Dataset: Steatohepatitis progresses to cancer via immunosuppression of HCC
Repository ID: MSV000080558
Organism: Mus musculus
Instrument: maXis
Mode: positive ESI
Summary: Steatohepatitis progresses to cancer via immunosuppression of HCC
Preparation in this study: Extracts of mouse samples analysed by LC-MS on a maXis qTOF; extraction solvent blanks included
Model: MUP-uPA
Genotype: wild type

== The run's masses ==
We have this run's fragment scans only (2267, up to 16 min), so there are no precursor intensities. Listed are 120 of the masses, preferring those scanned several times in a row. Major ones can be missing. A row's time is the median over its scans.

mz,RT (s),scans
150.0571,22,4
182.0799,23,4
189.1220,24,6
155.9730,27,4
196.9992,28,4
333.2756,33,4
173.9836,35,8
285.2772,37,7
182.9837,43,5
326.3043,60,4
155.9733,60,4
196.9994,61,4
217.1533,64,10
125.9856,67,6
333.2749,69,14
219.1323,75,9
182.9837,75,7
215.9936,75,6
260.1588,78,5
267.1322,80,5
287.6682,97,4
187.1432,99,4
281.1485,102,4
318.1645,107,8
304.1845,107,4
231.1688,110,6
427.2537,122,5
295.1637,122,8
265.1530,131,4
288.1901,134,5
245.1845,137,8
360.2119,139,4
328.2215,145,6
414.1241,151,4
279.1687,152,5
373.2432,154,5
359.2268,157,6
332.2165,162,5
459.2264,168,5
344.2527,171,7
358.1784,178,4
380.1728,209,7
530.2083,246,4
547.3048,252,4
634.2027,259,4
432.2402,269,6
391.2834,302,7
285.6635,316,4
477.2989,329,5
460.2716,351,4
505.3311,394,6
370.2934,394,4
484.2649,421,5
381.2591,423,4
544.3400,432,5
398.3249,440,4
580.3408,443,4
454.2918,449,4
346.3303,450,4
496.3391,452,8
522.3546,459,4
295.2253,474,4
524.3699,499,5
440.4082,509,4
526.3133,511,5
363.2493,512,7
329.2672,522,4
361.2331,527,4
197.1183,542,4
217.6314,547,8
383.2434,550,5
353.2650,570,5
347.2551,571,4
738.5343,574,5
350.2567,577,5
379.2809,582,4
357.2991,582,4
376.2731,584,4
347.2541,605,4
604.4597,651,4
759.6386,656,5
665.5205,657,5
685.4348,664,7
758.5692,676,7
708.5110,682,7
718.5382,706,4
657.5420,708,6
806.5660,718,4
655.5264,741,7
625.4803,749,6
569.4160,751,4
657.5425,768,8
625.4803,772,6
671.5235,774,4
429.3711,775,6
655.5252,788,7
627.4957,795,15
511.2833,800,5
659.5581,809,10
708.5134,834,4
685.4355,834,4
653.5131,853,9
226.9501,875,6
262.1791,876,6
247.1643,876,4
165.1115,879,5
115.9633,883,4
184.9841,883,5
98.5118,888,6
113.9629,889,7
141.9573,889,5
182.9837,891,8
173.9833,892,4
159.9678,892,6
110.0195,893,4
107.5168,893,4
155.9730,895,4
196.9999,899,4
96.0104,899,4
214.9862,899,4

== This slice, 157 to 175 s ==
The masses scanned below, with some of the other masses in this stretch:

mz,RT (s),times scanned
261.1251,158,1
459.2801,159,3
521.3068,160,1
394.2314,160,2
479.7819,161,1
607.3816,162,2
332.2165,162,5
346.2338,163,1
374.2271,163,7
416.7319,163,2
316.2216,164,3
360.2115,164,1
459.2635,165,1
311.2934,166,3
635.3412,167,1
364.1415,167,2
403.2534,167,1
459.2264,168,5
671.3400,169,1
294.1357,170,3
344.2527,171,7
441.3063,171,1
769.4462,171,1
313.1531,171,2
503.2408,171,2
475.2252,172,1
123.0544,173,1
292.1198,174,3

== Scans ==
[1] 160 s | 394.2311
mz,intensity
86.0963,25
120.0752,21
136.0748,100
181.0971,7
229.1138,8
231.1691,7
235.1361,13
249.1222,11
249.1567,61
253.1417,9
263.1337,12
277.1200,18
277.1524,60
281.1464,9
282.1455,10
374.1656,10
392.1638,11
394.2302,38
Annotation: Ion C20H32N3O5+, likely [M+H]+ of C20H31N3O5; structure open. (p = 0.86)

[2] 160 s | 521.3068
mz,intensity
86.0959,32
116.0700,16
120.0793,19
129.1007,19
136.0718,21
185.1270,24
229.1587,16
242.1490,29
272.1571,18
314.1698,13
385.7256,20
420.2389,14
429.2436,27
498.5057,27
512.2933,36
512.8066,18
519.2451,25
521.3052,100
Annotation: Ion formula probably C25H41N6O6+. Another ion of the same compound would help confirm this. (p = 0.62)

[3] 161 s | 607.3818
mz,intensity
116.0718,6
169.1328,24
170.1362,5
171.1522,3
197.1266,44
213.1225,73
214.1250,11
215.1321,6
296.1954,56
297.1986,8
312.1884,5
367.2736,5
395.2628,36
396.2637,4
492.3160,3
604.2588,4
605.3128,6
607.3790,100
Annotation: Tentatively CC(C)C(NC(=O)C1CCCN1)C(=O)NC(C(=O)NC(C(=O)N1CCCC1C(=O)N1CCCC1C(=O)O)C(C)C)C(C)C or a related isomer (C30H50N6O7, [M+H]+). (p = 0.63)

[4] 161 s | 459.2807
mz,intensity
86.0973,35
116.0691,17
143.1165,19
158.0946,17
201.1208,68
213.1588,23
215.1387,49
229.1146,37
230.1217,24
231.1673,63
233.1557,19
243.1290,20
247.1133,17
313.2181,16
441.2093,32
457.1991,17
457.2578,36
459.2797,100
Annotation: Ion C21H39N4O7+, likely [M+H]+ of C21H38N4O7; structure open. This scan alone may not settle the call. (p = 0.93)

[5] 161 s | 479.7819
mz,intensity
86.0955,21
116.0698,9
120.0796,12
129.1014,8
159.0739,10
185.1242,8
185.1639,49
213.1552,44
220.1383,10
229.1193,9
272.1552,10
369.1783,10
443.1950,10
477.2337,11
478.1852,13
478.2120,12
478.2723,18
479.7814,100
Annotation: Small ions: 116.0698 C5H10NO2+, 86.0955 C5H12N+. Commonly read as 86.0955 (leucine or isoleucine immonium), though other structures fit. No confident formula. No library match.

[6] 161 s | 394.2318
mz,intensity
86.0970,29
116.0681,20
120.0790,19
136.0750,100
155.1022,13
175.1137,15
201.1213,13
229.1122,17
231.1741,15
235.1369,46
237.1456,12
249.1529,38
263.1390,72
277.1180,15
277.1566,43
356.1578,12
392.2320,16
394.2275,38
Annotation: Ion formula C20H32N3O5+; adduct and structure open. This scan alone may not settle the call. (p = 0.95).
Structure candidates for C20H31N3O5 [M+H]+, most likely first:
  Tyr-Val-Leu, CC(C)CC(NC(=O)C(NC(=O)C(N)Cc1ccc(O)cc1)C(C)C)C(=O)O: 0.17
  Tyr-Leu-Val, CC(C)CC(NC(=O)C(N)Cc1ccc(O)cc1)C(=O)NC(C(=O)O)C(C)C: 0.07
  Tyr-Val-Ile, CCC(C)C(NC(=O)C(NC(=O)C(N)Cc1ccc(O)cc1)C(C)C)C(=O)O: 0.07
  Val-Tyr-Ile, CCC(C)C(NC(=O)C(Cc1ccc(O)cc1)NC(=O)C(N)C(C)C)C(=O)O: 0.04
  other: 0.65

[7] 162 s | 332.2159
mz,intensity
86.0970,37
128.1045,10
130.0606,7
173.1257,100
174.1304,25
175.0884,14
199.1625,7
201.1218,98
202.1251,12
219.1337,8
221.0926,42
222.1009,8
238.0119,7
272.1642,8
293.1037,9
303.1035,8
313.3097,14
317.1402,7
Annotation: Ion formula probably C15H30N3O5+. This scan alone may not settle the call. (p = 0.78).
Structure candidates for C15H29N3O5 [M+H]+, most likely first:
  Ser-Leu-Leu, CC(C)CC(NC(=O)C(CC(C)C)NC(=O)C(N)CO)C(=O)O: 0.10
  Ser-Ile-Leu, CCC(C)C(NC(=O)C(N)CO)C(=O)NC(CC(C)C)C(=O)O: 0.04
  Ser-Leu-Ile, CCC(C)C(NC(=O)C(CC(C)C)NC(=O)C(N)CO)C(=O)O: 0.04
  Ser-Ile-Ile, CCC(C)C(NC(=O)C(NC(=O)C(N)CO)C(C)CC)C(=O)O: 0.03
  other: 0.79

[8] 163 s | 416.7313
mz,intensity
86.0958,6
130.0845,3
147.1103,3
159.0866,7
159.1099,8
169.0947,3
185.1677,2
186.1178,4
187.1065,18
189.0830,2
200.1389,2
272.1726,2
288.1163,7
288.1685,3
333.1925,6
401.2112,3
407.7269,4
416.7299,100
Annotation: Small ions: 147.1103 C6H15N2O2+, 86.0958 C5H12N+. Commonly read as 86.0958 (leucine or isoleucine immonium), though other structures fit. No confident formula. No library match.

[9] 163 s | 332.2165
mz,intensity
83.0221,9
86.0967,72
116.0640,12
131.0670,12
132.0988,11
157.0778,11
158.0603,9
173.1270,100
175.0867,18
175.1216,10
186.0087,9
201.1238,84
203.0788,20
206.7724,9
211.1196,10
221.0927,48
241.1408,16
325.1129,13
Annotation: Ion formula probably C15H30N3O5+. This scan alone may not settle the call. (p = 0.78).
Structure candidates for C15H29N3O5 [M+H]+, most likely first:
  Ser-Leu-Leu, CC(C)CC(NC(=O)C(CC(C)C)NC(=O)C(N)CO)C(=O)O: 0.10
  Ser-Ile-Leu, CCC(C)C(NC(=O)C(N)CO)C(=O)NC(CC(C)C)C(=O)O: 0.04
  Ser-Leu-Ile, CCC(C)C(NC(=O)C(CC(C)C)NC(=O)C(N)CO)C(=O)O: 0.04
  Ser-Ile-Ile, CCC(C)C(NC(=O)C(NC(=O)C(N)CO)C(C)CC)C(=O)O: 0.03
  other: 0.79

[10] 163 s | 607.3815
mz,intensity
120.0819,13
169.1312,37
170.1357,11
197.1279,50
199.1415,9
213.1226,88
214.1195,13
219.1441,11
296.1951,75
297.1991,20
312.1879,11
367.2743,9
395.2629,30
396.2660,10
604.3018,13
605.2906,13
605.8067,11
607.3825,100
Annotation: Ion formula probably C30H51N6O7+. (p = 0.58).
Structure candidates for C30H50N6O7 [M+H]+, most likely first:
  CC(C)C(NC(=O)C1CCCN1)C(=O)NC(C(=O)NC(C(=O)N1CCCC1C(=O)N1CCCC1C(=O)O)C(C)C)C(C)C: 0.38
  other: 0.62

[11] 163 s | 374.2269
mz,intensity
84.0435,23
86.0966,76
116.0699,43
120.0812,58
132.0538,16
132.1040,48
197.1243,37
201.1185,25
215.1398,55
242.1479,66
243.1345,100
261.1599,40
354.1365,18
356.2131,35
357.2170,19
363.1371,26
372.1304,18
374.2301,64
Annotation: Neutral losses: H2O to 356.2131. Fragments: 242.1479 C11H20N3O3+, 86.0966 C5H12N+. Ion formula probably C17H32N3O6+. (p = 0.58).
Structure candidates for C17H31N3O6 [M+H]+, most likely first:
  Ile-Glu-Ile, CCC(C)C(N)C(=O)NC(CCC(=O)O)C(=O)NC(C(=O)O)C(C)CC: 0.08
  Leu-Glu-Ile, CCC(C)C(NC(=O)C(CCC(=O)O)NC(=O)C(N)CC(C)C)C(=O)O: 0.06
  Glu-Ile-Leu, CCC(C)C(NC(=O)C(N)CCC(=O)O)C(=O)NC(CC(C)C)C(=O)O: 0.05
  Glu-Leu-Ile, CCC(C)C(NC(=O)C(CC(C)C)NC(=O)C(N)CCC(=O)O)C(=O)O: 0.05
  other: 0.76

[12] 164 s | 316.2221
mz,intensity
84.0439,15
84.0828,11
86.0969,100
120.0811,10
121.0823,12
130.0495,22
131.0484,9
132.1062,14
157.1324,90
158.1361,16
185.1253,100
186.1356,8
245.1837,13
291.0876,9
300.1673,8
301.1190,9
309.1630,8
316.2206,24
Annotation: Ion formula probably C15H30N3O4+. (p = 0.59).
Structure candidates for C15H29N3O4 [M+H]+, most likely first:
  Leu-Ala-Leu, CC(C)CC(N)C(=O)NC(C)C(=O)NC(CC(C)C)C(=O)O: 0.07
  Ala-Leu-Leu, CC(C)CC(NC(=O)C(CC(C)C)NC(=O)C(C)N)C(=O)O: 0.07
  Ala-Ile-Leu, CCC(C)C(NC(=O)C(C)N)C(=O)NC(CC(C)C)C(=O)O: 0.05
  Ala-Ile-Ile, CCC(C)C(NC(=O)C(NC(=O)C(C)N)C(C)CC)C(=O)O: 0.05
  Ile-Ala-Ile, CCC(C)C(N)C(=O)NC(C)C(=O)NC(C(=O)O)C(C)CC: 0.04
  other: 0.72

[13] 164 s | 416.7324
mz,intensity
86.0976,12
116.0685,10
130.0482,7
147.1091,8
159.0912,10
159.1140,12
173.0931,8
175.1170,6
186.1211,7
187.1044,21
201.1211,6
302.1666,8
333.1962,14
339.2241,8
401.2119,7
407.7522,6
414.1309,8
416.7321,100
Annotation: Small ions: 116.0685 C5H10NO2+, 86.0976 C5H12N+. Commonly read as 86.0976 (leucine or isoleucine immonium), though other structures fit. No confident formula. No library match.

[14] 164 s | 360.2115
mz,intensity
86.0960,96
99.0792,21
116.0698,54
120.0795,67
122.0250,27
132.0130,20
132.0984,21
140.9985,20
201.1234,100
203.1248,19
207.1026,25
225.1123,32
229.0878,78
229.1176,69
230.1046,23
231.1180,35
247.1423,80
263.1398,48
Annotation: Ion formula probably C16H30N3O6+. This scan alone may not settle the call. (p = 0.86).
Structure candidates for C16H29N3O6 [M+H]+, most likely first:
  Leu-Asp-Leu, CC(C)CC(N)C(=O)NC(CC(=O)O)C(=O)NC(CC(C)C)C(=O)O: 0.08
  Ile-Asp-Ile, CCC(C)C(N)C(=O)NC(CC(=O)O)C(=O)NC(C(=O)O)C(C)CC: 0.05
  Asp-Ile-Leu, CCC(C)C(NC(=O)C(N)CC(=O)O)C(=O)NC(CC(C)C)C(=O)O: 0.05
  Leu-Asp-Ile, CCC(C)C(NC(=O)C(CC(=O)O)NC(=O)C(N)CC(C)C)C(=O)O: 0.05
  Ile-Asp-Leu, CCC(C)C(N)C(=O)NC(CC(=O)O)C(=O)NC(CC(C)C)C(=O)O: 0.05
  other: 0.72

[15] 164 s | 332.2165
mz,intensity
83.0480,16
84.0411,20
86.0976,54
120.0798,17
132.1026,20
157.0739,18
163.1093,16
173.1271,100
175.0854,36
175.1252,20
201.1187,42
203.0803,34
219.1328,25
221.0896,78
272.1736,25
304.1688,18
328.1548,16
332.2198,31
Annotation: Ion C15H30N3O5+, likely [M+H]+ of C15H29N3O5; structure open. This scan alone may not settle the call. (p = 0.89).
Structure candidates for C15H29N3O5 [M+H]+, most likely first:
  Ile-Ser-Ile, CCC(C)C(N)C(=O)NC(CO)C(=O)NC(C(=O)O)C(C)CC: 0.09
  Leu-Ser-Leu, CC(C)CC(N)C(=O)NC(CO)C(=O)NC(CC(C)C)C(=O)O: 0.05
  Ile-Ser-Leu, CCC(C)C(N)C(=O)NC(CO)C(=O)NC(CC(C)C)C(=O)O: 0.04
  Leu-Ser-Ile, CCC(C)C(NC(=O)C(CO)NC(=O)C(N)CC(C)C)C(=O)O: 0.03
  other: 0.79

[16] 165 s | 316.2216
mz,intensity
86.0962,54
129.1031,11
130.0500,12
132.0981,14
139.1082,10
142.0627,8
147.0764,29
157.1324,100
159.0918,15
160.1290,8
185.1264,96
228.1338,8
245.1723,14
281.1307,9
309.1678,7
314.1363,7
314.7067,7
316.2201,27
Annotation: Ion formula probably C15H30N3O4+. This scan alone may not settle the call. (p = 0.69).
Structure candidates for C15H29N3O4 [M+H]+, most likely first:
  Leu-Ala-Leu, CC(C)CC(N)C(=O)NC(C)C(=O)NC(CC(C)C)C(=O)O: 0.11
  Ala-Ile-Ile, CCC(C)C(NC(=O)C(NC(=O)C(C)N)C(C)CC)C(=O)O: 0.03
  Ile-Ala-Ile, CCC(C)C(N)C(=O)NC(C)C(=O)NC(C(=O)O)C(C)CC: 0.03
  other: 0.83

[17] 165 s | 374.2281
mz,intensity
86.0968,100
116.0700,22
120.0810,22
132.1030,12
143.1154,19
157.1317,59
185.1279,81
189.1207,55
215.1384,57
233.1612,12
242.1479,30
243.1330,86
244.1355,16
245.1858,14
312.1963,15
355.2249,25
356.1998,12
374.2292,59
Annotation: Neutral losses: C5H7NO3 to 245.1858. Ion formula probably C17H32N3O6+. (p = 0.59)

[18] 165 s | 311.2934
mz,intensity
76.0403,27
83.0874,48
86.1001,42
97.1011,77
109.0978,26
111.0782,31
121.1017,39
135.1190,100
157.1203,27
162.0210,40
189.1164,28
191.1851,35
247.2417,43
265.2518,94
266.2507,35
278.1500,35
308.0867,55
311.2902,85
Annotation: Neutral losses: C2H6O to 265.2518. Fragment formulas: 265.2518 C18H33O+, 247.2417 C18H31+, 121.1017 C9H13+, 97.1011 C7H13+. Ion formula probably C20H39O2+. Some main peaks are unassigned, so the spectrum may be mixed.

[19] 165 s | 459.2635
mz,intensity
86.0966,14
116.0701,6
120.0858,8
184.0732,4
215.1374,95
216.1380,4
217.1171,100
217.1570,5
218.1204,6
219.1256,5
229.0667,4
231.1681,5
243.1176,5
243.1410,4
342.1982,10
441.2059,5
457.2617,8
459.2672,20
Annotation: Small ions: 116.0701 C5H10NO2+, 86.0966 C5H12N+. No confident formula. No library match.

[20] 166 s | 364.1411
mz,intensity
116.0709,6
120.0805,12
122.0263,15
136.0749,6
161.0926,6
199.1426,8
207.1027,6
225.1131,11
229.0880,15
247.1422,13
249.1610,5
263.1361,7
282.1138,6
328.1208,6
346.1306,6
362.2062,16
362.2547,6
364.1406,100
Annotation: Neutral losses: H2O to 346.1306, 2 H2O to 328.1208. Ion C15H26NO7S+, likely [M+H]+ of C15H25NO7S; structure open. This scan alone may not settle the call. (p = 0.86)

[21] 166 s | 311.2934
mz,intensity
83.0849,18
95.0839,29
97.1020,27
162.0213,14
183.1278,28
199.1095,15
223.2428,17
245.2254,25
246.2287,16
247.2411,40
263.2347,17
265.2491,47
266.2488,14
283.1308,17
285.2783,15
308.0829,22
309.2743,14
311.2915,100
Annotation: Neutral losses: C2H6O to 265.2491. Small ions: 97.1020 C7H13+, 83.0849 C6H11+. No confident formula. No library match.

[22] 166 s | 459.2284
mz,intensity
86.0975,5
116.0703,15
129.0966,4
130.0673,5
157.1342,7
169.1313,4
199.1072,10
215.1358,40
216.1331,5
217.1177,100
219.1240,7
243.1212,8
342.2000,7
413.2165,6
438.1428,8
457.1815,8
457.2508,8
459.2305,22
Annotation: Small ions: 157.1342 C8H17N2O+, 116.0703 C5H10NO2+, 86.0975 C5H12N+. No confident formula. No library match.

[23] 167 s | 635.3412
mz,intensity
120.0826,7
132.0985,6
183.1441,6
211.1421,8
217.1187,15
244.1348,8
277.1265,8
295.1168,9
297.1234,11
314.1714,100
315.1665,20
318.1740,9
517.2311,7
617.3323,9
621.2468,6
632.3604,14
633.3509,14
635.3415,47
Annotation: Ion formula probably C30H47N6O9+. This scan alone may not settle the call. (p = 0.72)

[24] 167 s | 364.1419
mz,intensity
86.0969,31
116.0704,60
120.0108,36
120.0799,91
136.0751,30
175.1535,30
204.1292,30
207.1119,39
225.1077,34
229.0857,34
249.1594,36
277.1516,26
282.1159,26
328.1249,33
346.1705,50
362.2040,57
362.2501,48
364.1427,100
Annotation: Ion C15H26NO7S+, likely [M+H]+ of C15H25NO7S; structure open. This scan alone may not settle the call. (p = 0.84)

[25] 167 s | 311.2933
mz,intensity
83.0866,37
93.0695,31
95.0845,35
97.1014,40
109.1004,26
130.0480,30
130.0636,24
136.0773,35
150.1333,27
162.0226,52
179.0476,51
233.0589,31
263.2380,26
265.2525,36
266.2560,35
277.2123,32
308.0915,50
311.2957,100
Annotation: Neutral losses: C2H6O to 265.2525. Small ions: 97.1014 C7H13+, 83.0866 C6H11+. No confident formula. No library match.

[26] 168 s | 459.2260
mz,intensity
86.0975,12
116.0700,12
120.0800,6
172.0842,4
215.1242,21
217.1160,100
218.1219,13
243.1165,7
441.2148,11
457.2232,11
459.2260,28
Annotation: Neutral losses: H2O to 441.2148. Small ions: 116.0700 C5H10NO2+, 86.0975 C5H12N+. Ranked ion formulas (unconfirmed): C20H35N4O6S+ 0.11. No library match.

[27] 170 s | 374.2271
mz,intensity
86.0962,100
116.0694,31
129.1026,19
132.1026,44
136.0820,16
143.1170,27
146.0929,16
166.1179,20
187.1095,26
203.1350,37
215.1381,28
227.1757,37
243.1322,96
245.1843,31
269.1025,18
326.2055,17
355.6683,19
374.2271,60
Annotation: Neutral losses: C5H7NO3 to 245.1843. Ion formula C17H32N3O6+; adduct and structure open. This scan alone may not settle the call. (p = 0.91).
Structure candidates for C17H31N3O6 [M+H]+, most likely first:
  Glu-Ile-Leu, CCC(C)C(NC(=O)C(N)CCC(=O)O)C(=O)NC(CC(C)C)C(=O)O: 0.12
  Ile-Glu-Ile, CCC(C)C(N)C(=O)NC(CCC(=O)O)C(=O)NC(C(=O)O)C(C)CC: 0.07
  Leu-Glu-Ile, CCC(C)C(NC(=O)C(CCC(=O)O)NC(=O)C(N)CC(C)C)C(=O)O: 0.05
  Leu-Glu-Leu, CC(C)CC(N)C(=O)NC(CCC(=O)O)C(=O)NC(CC(C)C)C(=O)O: 0.04
  other: 0.72

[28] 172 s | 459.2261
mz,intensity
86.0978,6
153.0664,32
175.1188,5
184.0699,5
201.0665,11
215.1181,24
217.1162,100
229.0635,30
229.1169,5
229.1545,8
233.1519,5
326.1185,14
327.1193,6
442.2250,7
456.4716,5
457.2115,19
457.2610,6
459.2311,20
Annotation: Ranked ion formulas (unconfirmed): C28H31N2O4+ 0.82; C20H35N4O6S+ 0.11. If right, neutral C28H30N2O4, [M+H]+. Under C28H31N2O4+: fragments: 217.1162 C9H17N2O4+, 153.0664 C7H9N2O2+. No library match.

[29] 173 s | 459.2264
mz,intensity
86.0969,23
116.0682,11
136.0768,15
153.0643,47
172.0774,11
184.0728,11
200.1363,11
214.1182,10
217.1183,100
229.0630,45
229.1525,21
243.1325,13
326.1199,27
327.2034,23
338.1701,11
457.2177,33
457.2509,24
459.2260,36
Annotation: Small ions: 116.0682 C5H10NO2+, 86.0969 C5H12N+. No confident formula. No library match.

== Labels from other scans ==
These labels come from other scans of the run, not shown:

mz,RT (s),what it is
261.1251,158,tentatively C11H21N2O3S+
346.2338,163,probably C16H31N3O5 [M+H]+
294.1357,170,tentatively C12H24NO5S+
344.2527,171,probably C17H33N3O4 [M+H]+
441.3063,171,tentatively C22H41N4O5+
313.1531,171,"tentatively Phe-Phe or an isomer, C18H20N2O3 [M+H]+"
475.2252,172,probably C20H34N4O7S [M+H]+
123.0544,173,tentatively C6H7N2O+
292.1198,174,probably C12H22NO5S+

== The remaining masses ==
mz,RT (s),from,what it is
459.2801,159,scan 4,probably C21H38N4O7 [M+H]+
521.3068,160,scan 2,tentatively C25H41N6O6+
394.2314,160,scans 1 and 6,probably C20H31N3O5 [M+H]+
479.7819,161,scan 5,no label
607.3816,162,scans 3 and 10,"tentatively CC(C)C(NC(=O)C1CCCN1)C(=O)NC(C(=O)NC(C(=O)N1CCCC1C(=O)N1CCCC1C(=O)O)C(C)C)C(C)C or an isomer, C30H50N6O7 [M+H]+"
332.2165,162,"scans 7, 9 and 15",probably C15H29N3O5 [M+H]+
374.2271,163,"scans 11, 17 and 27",tentatively C17H32N3O6+
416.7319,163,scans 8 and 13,no label
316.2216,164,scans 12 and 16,tentatively C15H30N3O4+
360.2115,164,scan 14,tentatively C16H30N3O6+
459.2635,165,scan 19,no label
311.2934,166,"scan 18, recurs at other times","tentatively C20H39O2+ (the spectrum may be mixed) (perhaps background, or a peak's tail)"
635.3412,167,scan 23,tentatively C30H47N6O9+
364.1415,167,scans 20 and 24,probably C15H25NO7S [M+H]+
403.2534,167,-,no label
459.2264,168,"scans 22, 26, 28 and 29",no label
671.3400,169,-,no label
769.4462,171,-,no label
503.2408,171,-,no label